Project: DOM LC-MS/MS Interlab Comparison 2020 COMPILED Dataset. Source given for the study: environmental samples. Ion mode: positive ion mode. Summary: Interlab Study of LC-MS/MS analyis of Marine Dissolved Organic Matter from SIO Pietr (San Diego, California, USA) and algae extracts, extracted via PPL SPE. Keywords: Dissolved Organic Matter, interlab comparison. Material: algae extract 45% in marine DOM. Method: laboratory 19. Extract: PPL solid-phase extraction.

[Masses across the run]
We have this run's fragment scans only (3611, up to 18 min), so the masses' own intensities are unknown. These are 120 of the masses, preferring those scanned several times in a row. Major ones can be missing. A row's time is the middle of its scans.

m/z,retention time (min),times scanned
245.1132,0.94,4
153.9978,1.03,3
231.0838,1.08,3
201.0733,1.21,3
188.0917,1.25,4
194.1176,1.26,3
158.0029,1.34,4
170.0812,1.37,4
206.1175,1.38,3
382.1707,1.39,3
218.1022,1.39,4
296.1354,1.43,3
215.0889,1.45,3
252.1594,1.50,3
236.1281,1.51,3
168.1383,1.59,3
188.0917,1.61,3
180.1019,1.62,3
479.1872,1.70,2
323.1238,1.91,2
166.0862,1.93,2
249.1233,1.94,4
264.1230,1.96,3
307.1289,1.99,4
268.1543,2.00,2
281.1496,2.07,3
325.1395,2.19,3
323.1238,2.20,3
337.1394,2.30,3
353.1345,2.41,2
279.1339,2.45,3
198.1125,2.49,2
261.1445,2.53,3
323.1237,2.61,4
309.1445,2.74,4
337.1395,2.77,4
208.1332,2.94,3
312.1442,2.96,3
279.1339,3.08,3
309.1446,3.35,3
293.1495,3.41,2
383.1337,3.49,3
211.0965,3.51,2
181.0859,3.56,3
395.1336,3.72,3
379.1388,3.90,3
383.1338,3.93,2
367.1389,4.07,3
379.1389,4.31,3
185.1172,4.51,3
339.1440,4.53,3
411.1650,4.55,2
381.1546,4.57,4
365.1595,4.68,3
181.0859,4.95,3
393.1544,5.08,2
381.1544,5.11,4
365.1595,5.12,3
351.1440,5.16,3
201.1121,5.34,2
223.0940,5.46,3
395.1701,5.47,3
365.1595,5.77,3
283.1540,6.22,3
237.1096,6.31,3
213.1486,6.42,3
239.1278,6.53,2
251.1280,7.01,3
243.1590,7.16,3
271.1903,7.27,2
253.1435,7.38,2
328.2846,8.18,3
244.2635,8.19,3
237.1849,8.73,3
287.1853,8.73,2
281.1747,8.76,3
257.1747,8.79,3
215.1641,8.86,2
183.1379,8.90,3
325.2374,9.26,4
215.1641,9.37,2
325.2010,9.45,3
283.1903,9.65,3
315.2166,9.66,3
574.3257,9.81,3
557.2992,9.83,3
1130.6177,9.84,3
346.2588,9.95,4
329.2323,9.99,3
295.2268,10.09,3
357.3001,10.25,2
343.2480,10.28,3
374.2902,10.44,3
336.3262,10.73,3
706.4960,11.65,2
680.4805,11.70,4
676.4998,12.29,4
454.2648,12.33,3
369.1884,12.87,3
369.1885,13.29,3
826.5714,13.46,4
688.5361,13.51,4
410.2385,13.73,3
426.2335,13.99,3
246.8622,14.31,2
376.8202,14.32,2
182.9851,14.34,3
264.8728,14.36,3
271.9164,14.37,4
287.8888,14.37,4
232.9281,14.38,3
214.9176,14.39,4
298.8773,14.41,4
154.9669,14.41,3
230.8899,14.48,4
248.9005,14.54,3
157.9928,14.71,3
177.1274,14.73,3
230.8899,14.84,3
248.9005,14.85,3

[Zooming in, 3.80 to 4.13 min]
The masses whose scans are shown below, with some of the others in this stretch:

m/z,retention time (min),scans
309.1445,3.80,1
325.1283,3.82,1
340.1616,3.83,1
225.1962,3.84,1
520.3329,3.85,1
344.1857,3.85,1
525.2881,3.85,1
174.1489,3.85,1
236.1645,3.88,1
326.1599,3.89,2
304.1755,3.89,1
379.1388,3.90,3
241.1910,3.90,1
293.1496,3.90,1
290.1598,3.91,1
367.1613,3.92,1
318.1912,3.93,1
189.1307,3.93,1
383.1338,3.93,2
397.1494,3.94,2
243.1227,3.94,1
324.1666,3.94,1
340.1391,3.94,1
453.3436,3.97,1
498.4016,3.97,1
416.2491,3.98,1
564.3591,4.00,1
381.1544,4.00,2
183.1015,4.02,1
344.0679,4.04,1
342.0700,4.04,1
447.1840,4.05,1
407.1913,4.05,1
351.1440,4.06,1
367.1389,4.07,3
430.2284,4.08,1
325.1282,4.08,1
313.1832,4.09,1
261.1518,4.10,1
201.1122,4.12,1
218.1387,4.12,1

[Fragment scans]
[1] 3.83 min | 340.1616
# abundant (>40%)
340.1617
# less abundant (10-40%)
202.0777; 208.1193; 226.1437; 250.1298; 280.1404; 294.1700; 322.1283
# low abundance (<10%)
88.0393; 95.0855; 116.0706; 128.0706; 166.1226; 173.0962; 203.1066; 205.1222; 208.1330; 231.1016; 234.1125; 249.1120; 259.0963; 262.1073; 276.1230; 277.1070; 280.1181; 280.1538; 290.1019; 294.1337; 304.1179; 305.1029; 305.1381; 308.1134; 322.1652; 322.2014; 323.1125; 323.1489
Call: Losses from the precursor: C2H4O2 to 280.1404, C5H8O4 to 208.1193. Fragments with one fitting formula: 166.1226 C10H16NO+, 128.0706 C6H10NO2+, 116.0706 C5H10NO2+, 95.0855 C7H11+, 88.0393 C3H6NO2+. Formula: undetermined. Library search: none.

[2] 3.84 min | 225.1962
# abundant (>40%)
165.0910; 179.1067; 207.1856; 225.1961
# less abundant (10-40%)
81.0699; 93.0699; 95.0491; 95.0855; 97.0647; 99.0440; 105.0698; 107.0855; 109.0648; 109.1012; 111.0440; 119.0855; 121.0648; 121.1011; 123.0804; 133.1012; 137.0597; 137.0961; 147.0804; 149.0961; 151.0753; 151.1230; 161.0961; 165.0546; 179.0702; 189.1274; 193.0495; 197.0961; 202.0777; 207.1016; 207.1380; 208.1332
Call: Likely formula C13H24N2O ([M+H]+, ion C13H25N2O+).

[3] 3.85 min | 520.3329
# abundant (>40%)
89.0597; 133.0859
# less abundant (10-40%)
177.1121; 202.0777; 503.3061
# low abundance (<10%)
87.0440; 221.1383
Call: [M+NH4]+ of C22H46O12. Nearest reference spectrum undecaethylene glycol, OCCOCCOCCOCCOCCOCCOCCOCCOCCOCCOCCO; the fit is partial, so an isomer is as likely.
Peaks:
- 87.0440 C4H7O2+
- 89.0597 C4H9O2+
- 133.0859 C6H13O3+
- 177.1121 C8H17O4+
- 221.1383 C10H21O5+
- 503.3061 C22H47O12+ (NH3 lost)

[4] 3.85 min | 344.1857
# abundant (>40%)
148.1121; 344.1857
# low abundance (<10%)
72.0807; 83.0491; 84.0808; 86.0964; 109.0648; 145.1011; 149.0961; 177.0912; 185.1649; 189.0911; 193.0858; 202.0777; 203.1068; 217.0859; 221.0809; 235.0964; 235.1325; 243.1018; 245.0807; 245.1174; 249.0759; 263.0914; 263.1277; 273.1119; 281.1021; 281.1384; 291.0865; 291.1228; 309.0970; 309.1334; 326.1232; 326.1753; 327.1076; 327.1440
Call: Tentative composition C20H26NO4+. (p = 0.85).
Peaks:
- 72.0807 C4H10N+
- 86.0964 C5H12N+
- 109.0648 C7H9O+
- 148.1121 C10H14N+
- 177.0912 C11H13O2+
- 221.0809 C12H13O4+
- 235.0964 C13H15O4+
- 245.1174 C15H17O3+ (C5H9NO lost)
- 263.1277 C15H19O4+ (C5H7N lost)
- 326.1753 C20H24NO3+ (H2O lost)
- 344.1857 C20H26NO4+ (precursor)

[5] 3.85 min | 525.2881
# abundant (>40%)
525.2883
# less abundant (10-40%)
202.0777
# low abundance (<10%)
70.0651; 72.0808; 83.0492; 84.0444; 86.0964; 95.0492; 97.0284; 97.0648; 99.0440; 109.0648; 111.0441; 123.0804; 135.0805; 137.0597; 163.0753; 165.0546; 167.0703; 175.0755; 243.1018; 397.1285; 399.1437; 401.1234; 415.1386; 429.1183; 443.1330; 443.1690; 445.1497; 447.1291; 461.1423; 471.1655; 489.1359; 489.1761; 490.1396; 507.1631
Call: Elutes with scan 3, and together they fit one molecule, C22H46O12, as [M+NH4]+ there and [M+Na]+ here. Without that clue: Fragments with one fitting formula: 167.0703 C9H11O3+, 137.0597 C8H9O2+, 135.0805 C9H11O+, 111.0441 C6H7O2+, 109.0648 C7H9O+, 99.0440 C5H7O2+, 97.0648 C6H9O+, 97.0284 C5H5O2+, 95.0492 C6H7O+, 86.0964 C5H12N+, 84.0444 C4H6NO+, 83.0492 C5H7O+, 72.0808 C4H10N+, 70.0651 C4H8N+. Formula: undetermined. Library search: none.

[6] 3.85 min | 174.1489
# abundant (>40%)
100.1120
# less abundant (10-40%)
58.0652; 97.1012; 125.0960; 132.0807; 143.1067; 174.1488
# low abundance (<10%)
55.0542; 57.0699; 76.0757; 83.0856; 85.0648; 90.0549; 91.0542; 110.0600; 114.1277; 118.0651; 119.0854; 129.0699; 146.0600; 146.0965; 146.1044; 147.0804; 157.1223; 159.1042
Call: Likely formula C9H19NO2 ([M+H]+, ion C9H20NO2+). (p = 0.88).
Peaks:
- 58.0652 C3H8N+
- 83.0856 C6H11+ (C3H9NO2 lost)
- 90.0549 C3H8NO2+ (C6H12 lost)
- 97.1012 C7H13+ (C2H7NO2 lost)
- 100.1120 C6H14N+ (C3H6O2 lost)
- 125.0960 C8H13O+
- 143.1067 C8H15O2+ (CH5N lost)
- 174.1488 C9H20NO2+ (precursor)

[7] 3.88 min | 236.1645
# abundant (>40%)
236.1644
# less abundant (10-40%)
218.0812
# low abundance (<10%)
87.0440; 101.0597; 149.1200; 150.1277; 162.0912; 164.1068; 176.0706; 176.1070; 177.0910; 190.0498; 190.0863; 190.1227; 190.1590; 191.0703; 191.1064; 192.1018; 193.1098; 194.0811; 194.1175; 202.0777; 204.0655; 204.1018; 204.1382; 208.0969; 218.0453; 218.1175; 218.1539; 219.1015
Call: The ion is C14H22NO2+. This scan alone may not settle the call.

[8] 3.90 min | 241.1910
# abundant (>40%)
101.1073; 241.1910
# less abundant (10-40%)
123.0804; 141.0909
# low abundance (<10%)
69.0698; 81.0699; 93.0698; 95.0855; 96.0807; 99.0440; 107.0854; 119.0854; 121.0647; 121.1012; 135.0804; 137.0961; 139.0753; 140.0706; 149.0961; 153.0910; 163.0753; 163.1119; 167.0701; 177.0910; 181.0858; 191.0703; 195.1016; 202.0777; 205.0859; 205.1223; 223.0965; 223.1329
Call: Likely formula C13H24N2O2 ([M+H]+, ion C13H25N2O2+). (p = 0.85).
Peaks:
- 69.0698 C5H9+
- 81.0699 C6H9+
- 95.0855 C7H11+
- 96.0807 C6H10N+
- 101.1073 C5H13N2+
- 107.0854 C8H11+
- 121.0647 C8H9O+
- 140.0706 C7H10NO2+
- 141.0909 C8H13O2+
- 149.0961 C10H13O+
- 153.0910 C9H13O2+ (C4H12N2 lost)
- 241.1910 C13H25N2O2+ (precursor)

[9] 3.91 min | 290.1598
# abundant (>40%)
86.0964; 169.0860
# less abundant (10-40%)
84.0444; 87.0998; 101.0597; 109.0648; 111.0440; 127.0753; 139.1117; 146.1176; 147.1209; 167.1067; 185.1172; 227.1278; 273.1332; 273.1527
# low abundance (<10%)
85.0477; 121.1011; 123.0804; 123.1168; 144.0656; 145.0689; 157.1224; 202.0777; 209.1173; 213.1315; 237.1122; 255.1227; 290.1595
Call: Tentative composition C13H24NO6+. (p = 0.75).
Peaks:
- 84.0444 C4H6NO+
- 86.0964 C5H12N+
- 101.0597 C5H9O2+
- 109.0648 C7H9O+
- 111.0440 C6H7O2+
- 127.0753 C7H11O2+
- 139.1117 C9H15O+
- 144.0656 C6H10NO3+
- 146.1176 C7H16NO2+
- 157.1224 C9H17O2+
- 167.1067 C10H15O2+
- 169.0860 C9H13O3+
- 185.1172 C10H17O3+
- 227.1278 C12H19O4+ (CH5NO2 lost)
- 237.1122 C13H17O4+ (2 H2O + NH3 lost)
- 255.1227 C13H19O5+ (H2O + NH3 lost)
- 273.1332 C13H21O6+ (NH3 lost)
- 290.1595 C13H24NO6+ (precursor)

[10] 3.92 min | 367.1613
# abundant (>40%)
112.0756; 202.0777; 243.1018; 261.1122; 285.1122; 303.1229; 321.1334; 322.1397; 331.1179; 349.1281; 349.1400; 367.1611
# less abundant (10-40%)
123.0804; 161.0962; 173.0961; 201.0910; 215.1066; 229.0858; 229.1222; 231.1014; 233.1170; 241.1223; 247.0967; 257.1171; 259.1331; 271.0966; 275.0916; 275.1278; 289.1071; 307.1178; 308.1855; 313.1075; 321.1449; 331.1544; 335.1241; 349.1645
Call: Likely metal adduct ion. (p = 0.53)

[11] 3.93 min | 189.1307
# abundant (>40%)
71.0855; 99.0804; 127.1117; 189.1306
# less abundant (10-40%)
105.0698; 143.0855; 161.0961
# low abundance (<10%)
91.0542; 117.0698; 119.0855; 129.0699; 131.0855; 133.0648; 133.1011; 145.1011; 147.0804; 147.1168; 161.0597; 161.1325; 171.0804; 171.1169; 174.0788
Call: Tentative composition C10H21OS+. This spectrum alone may not be enough to confirm it. (p = 0.82).
Structure candidates for C10H21OS [M]+, most likely first:
- 0.16 CCCCCC(=O)CC[S+](C)C (in silico)
- 0.84 not listed
Peaks:
- 71.0855 C5H11+
- 99.0804 C6H11O+ (C4H10S lost)
- 127.1117 C8H15O+ (C2H6S lost)
- 189.1306 C10H21OS+ (precursor)

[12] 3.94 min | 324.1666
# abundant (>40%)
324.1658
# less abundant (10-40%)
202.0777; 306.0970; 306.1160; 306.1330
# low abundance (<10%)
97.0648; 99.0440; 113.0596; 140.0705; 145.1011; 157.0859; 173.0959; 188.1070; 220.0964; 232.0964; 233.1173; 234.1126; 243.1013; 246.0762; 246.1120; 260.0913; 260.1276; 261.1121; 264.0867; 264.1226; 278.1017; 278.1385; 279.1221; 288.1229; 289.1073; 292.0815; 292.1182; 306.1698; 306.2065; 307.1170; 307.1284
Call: Reads as calcium adduct ion (CaC16H30NOS+). (p = 0.63)

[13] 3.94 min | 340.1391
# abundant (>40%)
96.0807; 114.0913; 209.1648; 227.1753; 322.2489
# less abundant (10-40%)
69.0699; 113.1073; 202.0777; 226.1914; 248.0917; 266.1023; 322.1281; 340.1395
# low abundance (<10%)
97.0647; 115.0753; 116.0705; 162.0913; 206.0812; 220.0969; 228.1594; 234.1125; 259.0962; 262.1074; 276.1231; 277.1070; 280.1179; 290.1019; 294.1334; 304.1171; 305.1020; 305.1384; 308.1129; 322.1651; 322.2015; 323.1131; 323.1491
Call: Tentative composition C16H22NO7+. This scan alone may not settle the call.

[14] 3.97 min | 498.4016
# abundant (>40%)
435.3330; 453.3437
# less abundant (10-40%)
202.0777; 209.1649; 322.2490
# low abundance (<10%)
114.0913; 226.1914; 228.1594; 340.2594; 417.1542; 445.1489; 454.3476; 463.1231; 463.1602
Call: Losses from the precursor: C2H7N to 453.3437. Fragments with one fitting formula: 114.0913 C6H12NO+. Formula: undetermined. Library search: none.

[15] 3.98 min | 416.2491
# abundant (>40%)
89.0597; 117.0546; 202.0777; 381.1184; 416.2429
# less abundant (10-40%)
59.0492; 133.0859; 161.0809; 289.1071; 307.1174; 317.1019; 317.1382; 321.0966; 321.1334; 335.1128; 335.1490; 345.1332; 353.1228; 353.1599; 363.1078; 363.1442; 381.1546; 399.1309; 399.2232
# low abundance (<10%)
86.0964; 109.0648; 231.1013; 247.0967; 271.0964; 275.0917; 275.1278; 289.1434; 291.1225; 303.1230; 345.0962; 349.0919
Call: Losses from the precursor: NH3 to 399.2232. Fragments with one fitting formula: 161.0809 C7H13O4+, 133.0859 C6H13O3+, 117.0546 C5H9O3+, 109.0648 C7H9O+, 89.0597 C4H9O2+, 86.0964 C5H12N+, 59.0492 C3H7O+. Formula: undetermined. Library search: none.

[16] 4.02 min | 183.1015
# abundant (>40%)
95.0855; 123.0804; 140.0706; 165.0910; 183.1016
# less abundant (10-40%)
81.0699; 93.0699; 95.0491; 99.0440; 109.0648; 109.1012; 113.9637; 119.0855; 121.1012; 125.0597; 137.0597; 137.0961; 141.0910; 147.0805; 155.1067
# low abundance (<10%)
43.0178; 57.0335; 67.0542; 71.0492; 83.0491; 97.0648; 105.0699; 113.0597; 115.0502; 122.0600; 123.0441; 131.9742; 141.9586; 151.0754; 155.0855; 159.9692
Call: Likely formula C10H14O3 ([M+H]+, ion C10H15O3+). (p = 0.81).
Peaks:
- 43.0178 C2H3O+
- 57.0335 C3H5O+
- 67.0542 C5H7+
- 71.0492 C4H7O+
- 81.0699 C6H9+
- 83.0491 C5H7O+
- 93.0699 C7H9+ (C3H6O3 lost)
- 95.0491 C6H7O+ (C4H8O2 lost)
- 95.0855 C7H11+ (C3H4O3 lost)
- 97.0648 C6H9O+ (C4H6O2 lost)
- 99.0440 C5H7O2+ (C5H8O lost)
- 105.0699 C8H9+ (C2H6O3 lost)
- 109.0648 C7H9O+ (C3H6O2 lost)
- 109.1012 C8H13+ (C2H2O3 lost)
- 113.0597 C6H9O2+ (C4H6O lost)
- 119.0855 C9H11+ (CH2O2 + H2O lost)
- 123.0441 C7H7O2+ (C3H8O lost)
- 125.0597 C7H9O2+ (C3H6O lost)
- 137.0597 C8H9O2+ (C2H6O lost)
- 141.0910 C8H13O2+ (C2H2O lost)
- 147.0805 C10H11O+ (2 H2O lost)
- 151.0754 C9H11O2+ (CH4O lost)
- 155.1067 C9H15O2+ (CO lost)
- 165.0910 C10H13O2+ (H2O lost)
- 183.1016 C10H15O3+ (precursor)

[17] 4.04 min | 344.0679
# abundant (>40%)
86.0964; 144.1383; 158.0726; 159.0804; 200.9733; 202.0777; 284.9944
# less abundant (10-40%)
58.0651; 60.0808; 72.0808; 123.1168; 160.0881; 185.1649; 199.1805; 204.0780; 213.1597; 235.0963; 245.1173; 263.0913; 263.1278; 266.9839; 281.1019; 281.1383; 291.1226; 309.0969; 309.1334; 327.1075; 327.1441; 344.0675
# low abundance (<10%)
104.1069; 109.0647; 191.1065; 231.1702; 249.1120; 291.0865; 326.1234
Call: Likely metal adduct ion. (p = 0.54)

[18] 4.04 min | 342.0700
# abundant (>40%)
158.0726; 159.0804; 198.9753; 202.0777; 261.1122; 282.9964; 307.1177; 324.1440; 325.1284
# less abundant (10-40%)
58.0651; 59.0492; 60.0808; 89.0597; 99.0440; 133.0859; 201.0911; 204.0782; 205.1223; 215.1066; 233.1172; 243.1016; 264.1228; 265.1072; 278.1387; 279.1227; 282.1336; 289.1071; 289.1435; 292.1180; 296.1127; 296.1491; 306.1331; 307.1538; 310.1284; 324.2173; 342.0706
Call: Tentative composition C15H21BrNO3+.

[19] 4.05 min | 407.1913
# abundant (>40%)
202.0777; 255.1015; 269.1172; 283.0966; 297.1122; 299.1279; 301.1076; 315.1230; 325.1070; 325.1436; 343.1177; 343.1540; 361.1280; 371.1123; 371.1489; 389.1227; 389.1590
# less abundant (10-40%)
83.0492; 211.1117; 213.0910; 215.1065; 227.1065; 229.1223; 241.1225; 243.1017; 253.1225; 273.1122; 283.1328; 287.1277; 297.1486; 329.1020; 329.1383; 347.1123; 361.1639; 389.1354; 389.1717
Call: The ion is C18H31O10+. This scan alone may not settle the call. Some main peaks are unassigned, so the spectrum may be mixed.

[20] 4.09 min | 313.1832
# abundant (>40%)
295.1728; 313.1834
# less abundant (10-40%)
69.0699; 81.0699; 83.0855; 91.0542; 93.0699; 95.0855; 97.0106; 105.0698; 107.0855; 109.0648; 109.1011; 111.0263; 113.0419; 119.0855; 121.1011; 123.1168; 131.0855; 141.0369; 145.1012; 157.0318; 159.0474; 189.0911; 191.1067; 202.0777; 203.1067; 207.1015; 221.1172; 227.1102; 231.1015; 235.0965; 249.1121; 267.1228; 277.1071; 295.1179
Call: Tentative composition C17H29O3S+. This scan alone may not settle the call. (p = 0.79).
Peaks:
- 69.0699 C5H9+
- 81.0699 C6H9+
- 83.0855 C6H11+
- 91.0542 C7H7+
- 93.0699 C7H9+
- 95.0855 C7H11+
- 97.0106 C5H5S+
- 105.0698 C8H9+
- 107.0855 C8H11+
- 109.0648 C7H9O+
- 109.1011 C8H13+
- 111.0263 C6H7S+
- 113.0419 C6H9S+
- 119.0855 C9H11+
- 131.0855 C10H11+
- 141.0369 C7H9OS+
- 145.1012 C11H13+
- 157.0318 C7H9O2S+
- 159.0474 C7H11O2S+
- 191.1067 C12H15O2+
- 207.1015 C12H15O3+
- 221.1172 C13H17O3+
- 227.1102 C12H19O2S+ (C5H10O lost)
- 295.1728 C17H27O2S+ (H2O lost)
- 313.1834 C17H29O3S+ (precursor)

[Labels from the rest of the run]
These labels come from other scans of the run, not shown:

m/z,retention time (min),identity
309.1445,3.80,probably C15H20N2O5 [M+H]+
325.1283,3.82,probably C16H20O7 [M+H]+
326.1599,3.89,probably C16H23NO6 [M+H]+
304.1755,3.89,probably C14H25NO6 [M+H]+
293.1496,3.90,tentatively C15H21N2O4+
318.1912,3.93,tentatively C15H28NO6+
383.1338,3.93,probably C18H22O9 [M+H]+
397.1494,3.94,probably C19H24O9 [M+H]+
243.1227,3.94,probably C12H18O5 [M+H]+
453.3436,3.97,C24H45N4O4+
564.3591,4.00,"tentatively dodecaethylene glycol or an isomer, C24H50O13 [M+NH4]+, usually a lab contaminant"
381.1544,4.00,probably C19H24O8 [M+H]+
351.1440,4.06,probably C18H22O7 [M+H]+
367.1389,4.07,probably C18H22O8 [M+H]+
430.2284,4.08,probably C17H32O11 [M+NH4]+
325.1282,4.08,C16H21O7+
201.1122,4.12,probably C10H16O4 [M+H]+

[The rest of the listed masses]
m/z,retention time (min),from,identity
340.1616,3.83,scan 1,not assigned
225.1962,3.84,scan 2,probably C13H24N2O [M+H]+
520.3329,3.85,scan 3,"tentatively undecaethylene glycol or an isomer, C22H46O12 [M+NH4]+, usually a lab contaminant"
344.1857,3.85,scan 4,tentatively C20H26NO4+
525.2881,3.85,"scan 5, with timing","probably [M+Na]+ of the molecule that gives 520.3329 (tentatively undecaethylene glycol or an isomer), usually a lab contaminant"
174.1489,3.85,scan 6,probably C9H19NO2 [M+H]+
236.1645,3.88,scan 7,probably C14H22NO2+
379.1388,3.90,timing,probably [M+H-H2O]+ of the molecule that gives 397.1494 (C19H24O9)
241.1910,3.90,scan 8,probably C13H24N2O2 [M+H]+
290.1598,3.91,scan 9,tentatively C13H24NO6+
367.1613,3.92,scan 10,probably a metal adduct ion
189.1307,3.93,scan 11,tentatively C10H21OS+
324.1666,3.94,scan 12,probably a calcium adduct ion
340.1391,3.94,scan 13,tentatively C16H22NO7+
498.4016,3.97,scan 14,not assigned
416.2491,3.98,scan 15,not assigned
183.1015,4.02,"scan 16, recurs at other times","probably C10H14O3 [M+H]+ (perhaps background, or a peak's tail)"
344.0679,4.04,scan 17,probably a metal adduct ion
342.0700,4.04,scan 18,tentatively C15H21BrNO3+
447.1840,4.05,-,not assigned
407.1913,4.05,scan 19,probably C18H31O10+ (the spectrum may be mixed)
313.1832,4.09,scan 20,tentatively C17H29O3S+
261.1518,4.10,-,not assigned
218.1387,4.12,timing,probably [M+NH4]+ of the molecule that gives 201.1122 (C10H16O4)

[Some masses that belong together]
- At 3.85 min, 2 masses probably come from one molecule, tentatively undecaethylene glycol or an isomer (C22H46O12), usually a lab contaminant: 520.3329 [M+NH4]+ and 525.2881 [M+Na]+.
- At 3.94 min, 2 masses probably come from one molecule, C19H24O9: 397.1494 [M+H]+ and 379.1388 [M+H-H2O]+.
- At 4.12 min, 2 masses probably come from one molecule, C10H16O4: 201.1122 [M+H]+ and 218.1387 [M+NH4]+.